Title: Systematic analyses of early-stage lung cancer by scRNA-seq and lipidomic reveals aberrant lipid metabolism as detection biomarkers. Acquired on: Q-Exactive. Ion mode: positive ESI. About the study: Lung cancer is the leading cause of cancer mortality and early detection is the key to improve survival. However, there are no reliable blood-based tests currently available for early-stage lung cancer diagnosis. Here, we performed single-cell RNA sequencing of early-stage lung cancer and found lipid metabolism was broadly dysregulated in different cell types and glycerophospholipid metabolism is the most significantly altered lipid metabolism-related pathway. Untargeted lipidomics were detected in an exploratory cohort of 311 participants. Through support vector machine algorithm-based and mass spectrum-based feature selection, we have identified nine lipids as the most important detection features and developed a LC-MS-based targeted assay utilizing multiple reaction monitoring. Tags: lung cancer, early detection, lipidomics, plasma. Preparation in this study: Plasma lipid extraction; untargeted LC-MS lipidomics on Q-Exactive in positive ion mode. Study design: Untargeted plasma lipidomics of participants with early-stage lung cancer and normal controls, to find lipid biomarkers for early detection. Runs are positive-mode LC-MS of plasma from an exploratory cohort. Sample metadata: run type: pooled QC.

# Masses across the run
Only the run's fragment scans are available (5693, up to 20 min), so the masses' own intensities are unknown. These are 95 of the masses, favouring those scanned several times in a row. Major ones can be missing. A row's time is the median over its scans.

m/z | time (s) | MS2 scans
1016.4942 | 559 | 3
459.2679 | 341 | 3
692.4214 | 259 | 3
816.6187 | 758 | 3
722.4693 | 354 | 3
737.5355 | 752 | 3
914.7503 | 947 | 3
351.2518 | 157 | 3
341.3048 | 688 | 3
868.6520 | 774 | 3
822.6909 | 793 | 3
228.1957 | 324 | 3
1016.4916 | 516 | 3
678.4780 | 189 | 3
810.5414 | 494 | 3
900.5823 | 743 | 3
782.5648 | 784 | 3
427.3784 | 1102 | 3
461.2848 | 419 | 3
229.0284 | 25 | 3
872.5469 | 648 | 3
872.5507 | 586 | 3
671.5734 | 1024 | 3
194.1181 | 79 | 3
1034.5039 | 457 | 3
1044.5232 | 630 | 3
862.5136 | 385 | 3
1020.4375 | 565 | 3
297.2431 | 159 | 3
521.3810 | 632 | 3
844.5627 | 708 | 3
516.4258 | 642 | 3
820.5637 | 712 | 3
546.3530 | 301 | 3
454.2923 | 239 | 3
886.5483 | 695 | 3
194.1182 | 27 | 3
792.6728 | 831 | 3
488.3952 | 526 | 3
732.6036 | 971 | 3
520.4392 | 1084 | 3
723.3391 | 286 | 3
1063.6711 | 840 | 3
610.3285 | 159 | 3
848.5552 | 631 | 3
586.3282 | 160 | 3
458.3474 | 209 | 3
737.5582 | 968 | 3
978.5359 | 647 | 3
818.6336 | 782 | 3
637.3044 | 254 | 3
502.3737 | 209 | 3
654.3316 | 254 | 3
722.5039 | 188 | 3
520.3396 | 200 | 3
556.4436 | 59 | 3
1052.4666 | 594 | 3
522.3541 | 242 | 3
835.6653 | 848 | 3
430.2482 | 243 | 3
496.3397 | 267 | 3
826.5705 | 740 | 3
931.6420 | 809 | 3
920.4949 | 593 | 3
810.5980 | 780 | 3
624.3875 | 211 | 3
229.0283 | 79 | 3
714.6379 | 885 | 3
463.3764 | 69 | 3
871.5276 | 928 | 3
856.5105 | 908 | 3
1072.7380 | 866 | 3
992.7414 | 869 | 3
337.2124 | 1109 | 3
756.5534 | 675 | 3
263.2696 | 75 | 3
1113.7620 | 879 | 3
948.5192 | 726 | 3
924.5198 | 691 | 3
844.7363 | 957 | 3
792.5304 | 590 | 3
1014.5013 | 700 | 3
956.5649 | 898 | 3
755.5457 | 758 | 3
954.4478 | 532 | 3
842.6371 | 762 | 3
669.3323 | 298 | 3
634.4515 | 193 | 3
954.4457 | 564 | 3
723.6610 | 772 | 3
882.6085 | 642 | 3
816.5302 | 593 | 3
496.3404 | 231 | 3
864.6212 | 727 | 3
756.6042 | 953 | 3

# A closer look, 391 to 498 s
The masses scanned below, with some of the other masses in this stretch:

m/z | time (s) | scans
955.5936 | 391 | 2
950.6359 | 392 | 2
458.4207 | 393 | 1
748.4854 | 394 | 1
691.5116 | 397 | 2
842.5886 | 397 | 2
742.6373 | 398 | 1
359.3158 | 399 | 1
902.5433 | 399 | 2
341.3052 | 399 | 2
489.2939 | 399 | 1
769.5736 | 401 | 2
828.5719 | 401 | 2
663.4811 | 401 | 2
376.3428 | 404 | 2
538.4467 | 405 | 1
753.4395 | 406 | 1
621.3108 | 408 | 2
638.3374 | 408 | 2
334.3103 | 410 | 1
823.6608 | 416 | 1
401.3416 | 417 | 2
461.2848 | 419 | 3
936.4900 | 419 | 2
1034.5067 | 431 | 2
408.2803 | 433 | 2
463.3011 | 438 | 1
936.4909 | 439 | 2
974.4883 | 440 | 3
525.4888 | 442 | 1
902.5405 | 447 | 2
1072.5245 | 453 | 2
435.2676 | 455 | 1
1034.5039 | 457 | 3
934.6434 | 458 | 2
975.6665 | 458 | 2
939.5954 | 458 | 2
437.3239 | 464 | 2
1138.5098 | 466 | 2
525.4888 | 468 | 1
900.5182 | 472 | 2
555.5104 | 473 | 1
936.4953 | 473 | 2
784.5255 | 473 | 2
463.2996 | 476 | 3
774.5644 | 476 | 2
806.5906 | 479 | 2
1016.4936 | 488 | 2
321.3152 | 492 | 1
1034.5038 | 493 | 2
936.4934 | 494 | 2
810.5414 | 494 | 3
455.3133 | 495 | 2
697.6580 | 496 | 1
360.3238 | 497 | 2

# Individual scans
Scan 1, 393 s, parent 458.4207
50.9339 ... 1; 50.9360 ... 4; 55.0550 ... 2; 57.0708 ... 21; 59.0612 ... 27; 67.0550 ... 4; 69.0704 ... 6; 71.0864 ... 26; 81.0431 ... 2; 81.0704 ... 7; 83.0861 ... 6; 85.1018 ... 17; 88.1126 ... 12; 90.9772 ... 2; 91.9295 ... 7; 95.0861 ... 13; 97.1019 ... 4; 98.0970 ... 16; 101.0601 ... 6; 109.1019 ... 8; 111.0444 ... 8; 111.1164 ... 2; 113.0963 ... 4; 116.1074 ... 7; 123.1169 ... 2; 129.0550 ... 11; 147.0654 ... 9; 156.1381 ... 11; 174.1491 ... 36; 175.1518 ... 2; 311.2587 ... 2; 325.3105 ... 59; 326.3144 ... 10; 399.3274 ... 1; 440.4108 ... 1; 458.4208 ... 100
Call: The ion is C27H56NO4+. (p = 0.97). Likely class: Fatty Acyls.
Peak formulas, by exact mass: 458.4208 precursor; 325.3105 C21H41O2+; 174.1491 C9H20NO2+; 156.1381 C9H18NO+; 147.0654 C6H11O4+; 129.0550 C6H9O3+; 116.1074 C6H14NO+; 113.0963 C7H13O+; 111.1164 C8H15+; 111.0444 C6H7O2+; 109.1019 C8H13+; 101.0601 C5H9O2+; 98.0970 C6H12N+; 97.1019 C7H13+; 95.0861 C7H11+; 88.1126 C5H14N+; 85.1018 C6H13+; 83.0861 C6H11+; 81.0704 C6H9+; 71.0864 C5H11+; 69.0704 C5H9+; 67.0550 C5H7+; 57.0708 C4H9+
Chance of each structure for C27H55NO4 [M+H]+: CCCCCCCCCCCCCCCCCC(=O)OC(C)CN(CC(C)O)CC(C)O (in silico): 12%; not listed: 88%

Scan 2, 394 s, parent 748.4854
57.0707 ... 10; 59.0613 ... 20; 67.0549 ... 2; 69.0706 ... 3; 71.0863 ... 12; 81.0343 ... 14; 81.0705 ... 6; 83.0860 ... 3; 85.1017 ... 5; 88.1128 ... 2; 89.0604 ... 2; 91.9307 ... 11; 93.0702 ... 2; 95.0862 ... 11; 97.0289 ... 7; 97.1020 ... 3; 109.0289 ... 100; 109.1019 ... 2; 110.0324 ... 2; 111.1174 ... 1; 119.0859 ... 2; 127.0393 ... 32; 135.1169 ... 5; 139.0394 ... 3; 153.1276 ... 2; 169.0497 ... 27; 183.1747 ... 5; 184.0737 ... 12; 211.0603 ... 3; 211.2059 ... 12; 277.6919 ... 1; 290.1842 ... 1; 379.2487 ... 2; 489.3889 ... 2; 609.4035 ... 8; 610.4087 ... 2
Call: C38H70NO13+; most likely C38H66O13 as [M+NH4]+. No structure assigned. (p = 0.91).
Peak formulas, by exact mass: 211.2059 C14H27O+; 183.1747 C12H23O+; 169.0497 C8H9O4+; 135.1169 C10H15+; 127.0393 C6H7O3+; 109.0289 C6H5O2+; 97.0289 C5H5O2+; 95.0862 C7H11+; 85.1017 C6H13+; 81.0705 C6H9+; 81.0343 C5H5O+; 71.0863 C5H11+; 57.0707 C4H9+

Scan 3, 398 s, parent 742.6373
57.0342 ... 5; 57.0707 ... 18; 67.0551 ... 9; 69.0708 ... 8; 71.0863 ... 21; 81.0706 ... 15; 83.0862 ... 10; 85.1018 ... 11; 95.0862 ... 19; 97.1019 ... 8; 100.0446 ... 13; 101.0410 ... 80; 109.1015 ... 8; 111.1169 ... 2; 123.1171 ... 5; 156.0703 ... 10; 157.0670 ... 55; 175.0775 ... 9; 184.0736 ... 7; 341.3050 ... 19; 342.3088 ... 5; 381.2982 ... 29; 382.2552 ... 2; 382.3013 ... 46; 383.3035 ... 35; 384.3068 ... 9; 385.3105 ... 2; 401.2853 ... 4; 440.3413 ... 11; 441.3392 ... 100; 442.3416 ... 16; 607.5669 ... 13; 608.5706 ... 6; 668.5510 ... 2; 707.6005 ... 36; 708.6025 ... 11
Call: Precursor ion composition C47H84NO5+; no structure assigned.
Peak formulas, by exact mass: 707.6005 C47H79O4+; 607.5669 C39H75O4+; 441.3392 C29H45O3+; 440.3413 C25H46NO5+; 341.3050 C21H41O3+; 123.1171 C9H15+; 109.1015 C8H13+; 97.1019 C7H13+; 95.0862 C7H11+; 85.1018 C6H13+; 83.0862 C6H11+; 81.0706 C6H9+; 71.0863 C5H11+; 69.0708 C5H9+; 67.0551 C5H7+; 57.0707 C4H9+; 57.0342 C3H5O+

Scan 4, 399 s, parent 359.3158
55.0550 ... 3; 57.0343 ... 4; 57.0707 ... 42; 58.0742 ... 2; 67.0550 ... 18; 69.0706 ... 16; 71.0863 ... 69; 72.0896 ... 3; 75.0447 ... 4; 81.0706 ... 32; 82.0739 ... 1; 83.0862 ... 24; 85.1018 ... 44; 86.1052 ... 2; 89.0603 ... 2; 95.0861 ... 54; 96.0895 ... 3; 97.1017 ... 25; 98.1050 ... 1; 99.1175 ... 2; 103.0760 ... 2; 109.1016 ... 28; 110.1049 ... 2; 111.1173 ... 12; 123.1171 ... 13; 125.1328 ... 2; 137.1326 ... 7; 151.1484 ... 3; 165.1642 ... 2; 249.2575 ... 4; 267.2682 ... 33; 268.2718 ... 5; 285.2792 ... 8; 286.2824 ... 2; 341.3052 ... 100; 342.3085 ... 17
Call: [M+H]+ of MG 18:0, C21H42O4; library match, given at the level the spectrum supports.
Peak formulas, by exact mass: 341.3052 C21H41O3+; 285.2792 C18H37O2+; 267.2682 C18H35O+; 249.2575 C18H33+; 165.1642 C12H21+; 151.1484 C11H19+; 137.1326 C10H17+; 125.1328 C9H17+; 123.1171 C9H15+; 111.1173 C8H15+; 109.1016 C8H13+; 103.0760 C5H11O2+; 99.1175 C7H15+; 97.1017 C7H13+; 95.0861 C7H11+; 85.1018 C6H13+; 83.0862 C6H11+; 81.0706 C6H9+; 75.0447 C3H7O2+; 71.0863 C5H11+; 69.0706 C5H9+; 67.0550 C5H7+; 57.0707 C4H9+; 57.0343 C3H5O+; 55.0550 C4H7+

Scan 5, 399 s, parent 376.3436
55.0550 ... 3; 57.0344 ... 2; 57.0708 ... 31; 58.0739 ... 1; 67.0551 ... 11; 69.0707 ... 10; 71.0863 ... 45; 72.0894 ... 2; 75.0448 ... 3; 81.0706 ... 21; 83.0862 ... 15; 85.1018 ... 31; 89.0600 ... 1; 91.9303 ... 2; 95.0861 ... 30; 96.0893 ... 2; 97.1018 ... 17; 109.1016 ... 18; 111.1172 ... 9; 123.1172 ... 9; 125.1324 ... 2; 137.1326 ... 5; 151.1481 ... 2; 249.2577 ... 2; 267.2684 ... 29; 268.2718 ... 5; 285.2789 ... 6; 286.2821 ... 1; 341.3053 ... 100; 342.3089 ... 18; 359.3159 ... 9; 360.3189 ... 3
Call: C21H42O4, [M+NH4]+: MG 18:0 or an isomer (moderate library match).
Peak formulas, by exact mass: 341.3053 C21H41O3+; 285.2789 C18H37O2+; 267.2684 C18H35O+; 249.2577 C18H33+; 151.1481 C11H19+; 137.1326 C10H17+; 125.1324 C9H17+; 123.1172 C9H15+; 111.1172 C8H15+; 109.1016 C8H13+; 97.1018 C7H13+; 95.0861 C7H11+; 85.1018 C6H13+; 83.0862 C6H11+; 81.0706 C6H9+; 75.0448 C3H7O2+; 71.0863 C5H11+

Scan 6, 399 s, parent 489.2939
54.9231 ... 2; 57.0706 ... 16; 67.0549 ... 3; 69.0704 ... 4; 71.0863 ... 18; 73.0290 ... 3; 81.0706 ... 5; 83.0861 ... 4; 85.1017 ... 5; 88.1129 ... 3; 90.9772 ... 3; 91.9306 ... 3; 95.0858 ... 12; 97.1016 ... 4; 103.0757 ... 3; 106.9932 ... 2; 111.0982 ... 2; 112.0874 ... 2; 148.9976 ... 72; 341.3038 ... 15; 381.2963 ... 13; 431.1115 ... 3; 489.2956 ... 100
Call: C23H47NaO7P+; most likely C23H47O7P as [M+Na]+. No structure assigned. (p = 0.98). Likely class: Glycerophospholipids.
Peak formulas, by exact mass: 489.2956 precursor; 148.9976 C2H7NaO4P+; 97.1016 C7H13+; 95.0858 C7H11+; 85.1017 C6H13+; 83.0861 C6H11+; 81.0706 C6H9+; 73.0290 C3H5O2+; 71.0863 C5H11+; 69.0704 C5H9+; 67.0549 C5H7+; 57.0706 C4H9+
Chance of each structure for C23H47O7P [M+Na]+: CCCCCCCCCCCCCCCCCC(=O)OCC(O)COP(=O)(OC)OC (in silico): 13%; CCCCCCCCCCCCCCCCCC(=O)OCC(O)COP(=O)(O)OCC (in silico): 7%; not listed: 80%

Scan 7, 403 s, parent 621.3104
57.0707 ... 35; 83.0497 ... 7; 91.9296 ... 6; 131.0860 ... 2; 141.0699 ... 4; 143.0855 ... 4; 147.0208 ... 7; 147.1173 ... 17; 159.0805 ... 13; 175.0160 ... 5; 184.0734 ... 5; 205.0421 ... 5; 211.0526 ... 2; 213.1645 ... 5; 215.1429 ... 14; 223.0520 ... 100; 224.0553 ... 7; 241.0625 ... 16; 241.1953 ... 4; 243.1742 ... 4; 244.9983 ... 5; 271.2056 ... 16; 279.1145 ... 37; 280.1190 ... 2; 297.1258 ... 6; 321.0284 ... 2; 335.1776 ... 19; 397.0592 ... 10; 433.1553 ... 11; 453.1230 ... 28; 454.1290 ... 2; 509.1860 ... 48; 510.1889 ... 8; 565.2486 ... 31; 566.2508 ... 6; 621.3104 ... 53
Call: The ion is C33H51O7P2+. (p = 0.98). Likely class: Benzene and substituted derivatives.
Peak formulas, by exact mass: 621.3104 precursor; 565.2486 C29H43O7P2+; 509.1860 C25H35O7P2+; 453.1230 C21H27O7P2+; 433.1553 C19H31O7P2+; 397.0592 C17H19O7P2+; 297.1258 C15H22O4P+; 271.2056 C19H27O+; 244.9983 C5H11O7P2+; 241.1953 C18H25+; 241.0625 C11H14O4P+; 223.0520 C11H12O3P+; 215.1429 C15H19O+; 213.1645 C16H21+; 175.0160 C6H8O4P+; 159.0805 C11H11O+; 147.1173 C11H15+; 147.0208 C5H8O3P+; 143.0855 C11H11+; 83.0497 C5H7O+; 57.0707 C4H9+

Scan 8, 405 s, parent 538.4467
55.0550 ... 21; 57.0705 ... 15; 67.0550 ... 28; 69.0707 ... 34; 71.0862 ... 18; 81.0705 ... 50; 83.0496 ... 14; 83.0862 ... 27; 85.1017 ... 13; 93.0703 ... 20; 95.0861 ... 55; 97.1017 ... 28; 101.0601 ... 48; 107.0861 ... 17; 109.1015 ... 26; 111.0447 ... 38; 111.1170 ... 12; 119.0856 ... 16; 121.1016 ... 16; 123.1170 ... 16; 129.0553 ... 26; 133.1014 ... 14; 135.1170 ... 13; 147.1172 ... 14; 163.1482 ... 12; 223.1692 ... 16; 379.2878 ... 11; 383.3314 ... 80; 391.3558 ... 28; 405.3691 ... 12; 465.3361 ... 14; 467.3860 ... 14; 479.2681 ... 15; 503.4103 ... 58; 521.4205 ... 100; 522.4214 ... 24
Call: C32H60NO5+; most likely C32H56O5 as [M+NH4]+. No structure assigned. (p = 0.76).
Peak formulas, by exact mass: 521.4205 C32H57O5+; 503.4103 C32H55O4+; 379.2878 C23H39O4+; 223.1692 C14H23O2+; 163.1482 C12H19+; 147.1172 C11H15+; 135.1170 C10H15+; 133.1014 C10H13+; 129.0553 C6H9O3+; 123.1170 C9H15+; 121.1016 C9H13+; 119.0856 C9H11+; 111.1170 C8H15+; 111.0447 C6H7O2+; 109.1015 C8H13+; 107.0861 C8H11+; 101.0601 C5H9O2+; 97.1017 C7H13+; 95.0861 C7H11+; 93.0703 C7H9+; 85.1017 C6H13+; 83.0862 C6H11+; 83.0496 C5H7O+; 81.0705 C6H9+; 71.0862 C5H11+; 69.0707 C5H9+; 67.0550 C5H7+; 57.0705 C4H9+; 55.0550 C4H7+

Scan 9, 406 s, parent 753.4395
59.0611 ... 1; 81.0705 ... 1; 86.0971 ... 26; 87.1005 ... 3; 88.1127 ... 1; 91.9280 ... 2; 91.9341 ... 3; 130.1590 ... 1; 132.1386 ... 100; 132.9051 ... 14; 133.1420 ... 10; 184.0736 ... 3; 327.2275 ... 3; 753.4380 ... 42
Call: Low-mass fragments fit 132.1386 C7H18NO+, 86.0971 C5H12N+. No formula scored well. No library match.

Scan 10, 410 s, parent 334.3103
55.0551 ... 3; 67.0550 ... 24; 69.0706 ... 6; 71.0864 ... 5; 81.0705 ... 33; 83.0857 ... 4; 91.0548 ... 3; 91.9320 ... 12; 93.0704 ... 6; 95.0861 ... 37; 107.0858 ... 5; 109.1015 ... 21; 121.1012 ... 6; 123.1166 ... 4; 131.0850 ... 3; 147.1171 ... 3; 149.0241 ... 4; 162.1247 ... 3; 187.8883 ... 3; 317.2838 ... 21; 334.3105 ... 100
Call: The ion is C22H40NO+. (p = 1.00).
Peak formulas, by exact mass: 334.3105 precursor; 317.2838 C22H37O+; 147.1171 C11H15+; 123.1166 C9H15+; 121.1012 C9H13+; 109.1015 C8H13+; 107.0858 C8H11+; 95.0861 C7H11+; 93.0704 C7H9+; 91.0548 C7H7+; 83.0857 C6H11+; 81.0705 C6H9+; 71.0864 C5H11+; 69.0706 C5H9+; 67.0550 C5H7+; 55.0551 C4H7+

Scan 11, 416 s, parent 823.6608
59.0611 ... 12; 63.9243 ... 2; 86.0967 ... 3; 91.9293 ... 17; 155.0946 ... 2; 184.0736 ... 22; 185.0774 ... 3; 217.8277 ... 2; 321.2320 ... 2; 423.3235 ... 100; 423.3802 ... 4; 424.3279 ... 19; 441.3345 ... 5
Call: The ion is C54H88NaO4+. (p = 0.94). Likely class: Steroids and steroid derivatives.
Peak formulas, by exact mass: 441.3345 C27H46NaO3+; 423.3802 C25H52NaO3+; 423.3235 C27H44NaO2+

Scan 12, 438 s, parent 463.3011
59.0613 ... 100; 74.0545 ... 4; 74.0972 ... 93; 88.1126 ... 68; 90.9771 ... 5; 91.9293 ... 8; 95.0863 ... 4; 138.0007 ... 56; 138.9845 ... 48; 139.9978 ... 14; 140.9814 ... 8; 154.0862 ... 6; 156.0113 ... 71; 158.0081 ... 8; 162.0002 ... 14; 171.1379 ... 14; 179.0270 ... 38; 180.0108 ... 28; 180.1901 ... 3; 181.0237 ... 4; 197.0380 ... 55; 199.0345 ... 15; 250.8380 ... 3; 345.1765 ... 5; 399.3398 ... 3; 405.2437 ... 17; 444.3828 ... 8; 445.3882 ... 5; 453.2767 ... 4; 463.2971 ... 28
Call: Low-mass fragments fit 88.1126 C5H14N+, 74.0972 C4H12N+, 59.0613 C2H7N2+. No formula scored well. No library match.

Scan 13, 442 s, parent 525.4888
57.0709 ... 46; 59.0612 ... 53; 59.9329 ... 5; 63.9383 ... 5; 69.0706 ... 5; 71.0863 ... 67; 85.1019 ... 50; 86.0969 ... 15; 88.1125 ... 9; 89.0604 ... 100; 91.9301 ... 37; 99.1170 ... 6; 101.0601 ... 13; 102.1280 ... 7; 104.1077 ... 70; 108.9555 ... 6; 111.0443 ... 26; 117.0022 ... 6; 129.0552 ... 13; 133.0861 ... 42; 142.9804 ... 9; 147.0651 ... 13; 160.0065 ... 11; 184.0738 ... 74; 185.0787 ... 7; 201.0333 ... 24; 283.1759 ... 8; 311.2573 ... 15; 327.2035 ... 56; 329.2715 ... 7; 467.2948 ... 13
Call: Low-mass fragments fit 104.1077 C5H14NO+, 102.1280 C6H16N+, 99.1170 C7H15+, 89.0604 C4H9O2+, 88.1125 C5H14N+, 86.0969 C5H12N+, 85.1019 C6H13+, 71.0863 C5H11+, 69.0706 C5H9+, 59.0612 C2H7N2+, 57.0709 C4H9+. Often a marker: 104.1077 (choline), 89.0604 (polyethylene glycol unit); isomers are possible. No formula scored well. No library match.

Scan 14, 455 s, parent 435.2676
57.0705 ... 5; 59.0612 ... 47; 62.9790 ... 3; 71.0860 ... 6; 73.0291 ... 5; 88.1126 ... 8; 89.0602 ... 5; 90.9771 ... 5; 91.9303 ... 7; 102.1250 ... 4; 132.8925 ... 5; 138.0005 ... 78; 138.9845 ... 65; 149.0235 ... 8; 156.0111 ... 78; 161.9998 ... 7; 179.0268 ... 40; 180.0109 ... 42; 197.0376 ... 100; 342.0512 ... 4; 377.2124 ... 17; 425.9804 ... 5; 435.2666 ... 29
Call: Low-mass fragments fit 88.1126 C5H14N+, 71.0860 C5H11+, 59.0612 C2H7N2+. No formula scored well. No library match.

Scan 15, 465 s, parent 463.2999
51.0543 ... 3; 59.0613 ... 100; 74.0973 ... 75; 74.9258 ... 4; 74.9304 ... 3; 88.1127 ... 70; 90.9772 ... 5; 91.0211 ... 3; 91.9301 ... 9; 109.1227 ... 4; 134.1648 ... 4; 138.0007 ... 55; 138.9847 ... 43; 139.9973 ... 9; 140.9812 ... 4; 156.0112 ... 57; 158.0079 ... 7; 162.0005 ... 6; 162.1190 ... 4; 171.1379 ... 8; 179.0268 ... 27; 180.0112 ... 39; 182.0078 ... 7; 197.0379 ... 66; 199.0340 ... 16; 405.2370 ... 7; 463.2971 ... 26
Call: Low-mass fragments fit 88.1127 C5H14N+, 74.0973 C4H12N+, 59.0613 C2H7N2+. No formula scored well. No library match.

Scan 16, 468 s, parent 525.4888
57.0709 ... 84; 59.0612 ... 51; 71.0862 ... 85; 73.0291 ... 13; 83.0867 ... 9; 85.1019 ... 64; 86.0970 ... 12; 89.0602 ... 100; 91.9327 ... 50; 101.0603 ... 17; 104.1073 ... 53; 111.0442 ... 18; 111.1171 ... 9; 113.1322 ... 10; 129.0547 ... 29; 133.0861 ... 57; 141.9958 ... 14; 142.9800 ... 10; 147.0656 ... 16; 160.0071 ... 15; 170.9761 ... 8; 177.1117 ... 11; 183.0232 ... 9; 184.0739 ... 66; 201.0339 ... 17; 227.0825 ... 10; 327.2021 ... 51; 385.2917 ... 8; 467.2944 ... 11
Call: Low-mass fragments fit 113.1322 C8H17+, 111.1171 C8H15+, 104.1073 C5H14NO+, 89.0602 C4H9O2+, 86.0970 C5H12N+, 85.1019 C6H13+, 83.0867 C6H11+, 73.0291 C3H5O2+, 71.0862 C5H11+, 59.0612 C2H7N2+, 57.0709 C4H9+. Often a marker: 104.1073 (choline), 89.0602 (polyethylene glycol unit); isomers are possible. No formula scored well. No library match.

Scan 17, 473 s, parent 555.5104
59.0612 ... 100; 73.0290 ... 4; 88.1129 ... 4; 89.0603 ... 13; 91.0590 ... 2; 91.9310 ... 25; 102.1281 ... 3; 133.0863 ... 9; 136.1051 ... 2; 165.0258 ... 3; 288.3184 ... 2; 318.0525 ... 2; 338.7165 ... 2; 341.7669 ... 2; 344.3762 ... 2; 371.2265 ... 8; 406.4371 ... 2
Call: Ranked ion formulas (unconfirmed): C33H67N2O4+ 0.52. Top candidate: [M+H]+ of C33H66N2O4. If C33H67N2O4+: assigned product ions: 88.1129 C5H14N+, 73.0290 C3H5O2+, 59.0612 C2H7N2+. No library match.

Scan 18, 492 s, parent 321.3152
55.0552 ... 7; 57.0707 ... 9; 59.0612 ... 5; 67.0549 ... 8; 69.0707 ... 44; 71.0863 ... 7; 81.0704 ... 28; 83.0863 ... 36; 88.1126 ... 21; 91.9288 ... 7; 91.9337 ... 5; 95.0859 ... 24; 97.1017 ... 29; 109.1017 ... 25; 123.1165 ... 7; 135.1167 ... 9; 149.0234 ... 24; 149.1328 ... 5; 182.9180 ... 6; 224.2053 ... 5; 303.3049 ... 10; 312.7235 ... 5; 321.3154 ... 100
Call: The ion is C22H41O+. Possibly formed in the source. (p = 0.93).
Peak formulas, by exact mass: 321.3154 precursor; 303.3049 C22H39+; 149.1328 C11H17+; 135.1167 C10H15+; 123.1165 C9H15+; 109.1017 C8H13+; 97.1017 C7H13+; 95.0859 C7H11+; 83.0863 C6H11+; 81.0704 C6H9+; 71.0863 C5H11+; 69.0707 C5H9+; 67.0549 C5H7+; 57.0707 C4H9+; 55.0552 C4H7+

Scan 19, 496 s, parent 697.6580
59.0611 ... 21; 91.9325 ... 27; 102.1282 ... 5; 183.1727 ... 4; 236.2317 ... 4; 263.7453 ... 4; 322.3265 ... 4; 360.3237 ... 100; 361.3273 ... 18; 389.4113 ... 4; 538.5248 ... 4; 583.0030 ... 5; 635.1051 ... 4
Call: The ion is C44H86N2NaO2+. This ion alone may not settle the call. (p = 0.93).
Peak formulas, by exact mass: 360.3237 C22H43NNaO+; 102.1282 C6H16N+; 59.0611 C2H7N2+

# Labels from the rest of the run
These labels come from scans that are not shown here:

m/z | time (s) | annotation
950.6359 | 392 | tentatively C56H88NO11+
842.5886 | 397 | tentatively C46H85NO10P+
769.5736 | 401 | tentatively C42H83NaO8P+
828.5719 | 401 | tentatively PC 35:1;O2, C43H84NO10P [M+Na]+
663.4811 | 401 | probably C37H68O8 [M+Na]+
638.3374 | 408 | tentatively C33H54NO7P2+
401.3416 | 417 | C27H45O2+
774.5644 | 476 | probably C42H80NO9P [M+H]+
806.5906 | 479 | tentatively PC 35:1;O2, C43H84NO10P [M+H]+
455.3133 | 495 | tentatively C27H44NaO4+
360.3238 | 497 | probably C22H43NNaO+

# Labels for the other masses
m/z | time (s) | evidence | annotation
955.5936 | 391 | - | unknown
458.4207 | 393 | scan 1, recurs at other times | C27H56NO4+ (perhaps background, or a peak's tail)
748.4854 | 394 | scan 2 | probably C38H66O13 [M+NH4]+
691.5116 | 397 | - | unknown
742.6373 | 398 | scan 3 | C47H84NO5+
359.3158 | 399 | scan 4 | putatively MG 18:0, C21H42O4 [M+H]+
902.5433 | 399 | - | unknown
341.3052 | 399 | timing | probably [M+H-H2O]+ of the molecule that gives 359.3158 (putatively MG 18:0)
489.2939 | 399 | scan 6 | probably C23H47O7P [M+Na]+
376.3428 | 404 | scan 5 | tentatively MG 18:0 or an isomer, C21H42O4 [M+NH4]+
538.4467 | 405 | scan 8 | probably C32H56O5 [M+NH4]+
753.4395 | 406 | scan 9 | unknown
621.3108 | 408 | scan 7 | C33H51O7P2+
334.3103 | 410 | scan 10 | C22H40NO+
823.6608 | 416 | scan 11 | C54H88NaO4+
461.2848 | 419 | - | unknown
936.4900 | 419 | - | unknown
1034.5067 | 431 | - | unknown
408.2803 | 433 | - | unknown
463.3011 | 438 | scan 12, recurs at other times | unknown (perhaps background, or a peak's tail)
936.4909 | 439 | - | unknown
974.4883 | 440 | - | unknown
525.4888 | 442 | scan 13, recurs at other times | unknown (perhaps background, or a peak's tail)
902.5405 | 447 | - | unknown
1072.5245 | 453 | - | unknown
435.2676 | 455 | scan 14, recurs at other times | unknown (perhaps background, or a peak's tail)
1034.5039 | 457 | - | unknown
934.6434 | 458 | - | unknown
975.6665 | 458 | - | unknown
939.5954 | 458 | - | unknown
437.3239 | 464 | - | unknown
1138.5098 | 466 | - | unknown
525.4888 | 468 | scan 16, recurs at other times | unknown (perhaps background, or a peak's tail)
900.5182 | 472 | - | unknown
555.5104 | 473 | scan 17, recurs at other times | unknown (perhaps background, or a peak's tail)
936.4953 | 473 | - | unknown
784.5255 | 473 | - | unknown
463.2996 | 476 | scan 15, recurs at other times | unknown (perhaps background, or a peak's tail)
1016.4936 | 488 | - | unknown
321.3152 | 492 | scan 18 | C22H41O+
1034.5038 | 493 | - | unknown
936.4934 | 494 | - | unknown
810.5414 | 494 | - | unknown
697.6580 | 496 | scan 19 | probably C44H86N2NaO2+

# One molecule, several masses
- At 399 s, 2 masses probably come from one molecule, putatively MG 18:0 (C21H42O4): 359.3158 [M+H]+ and 341.3052 [M+H-H2O]+.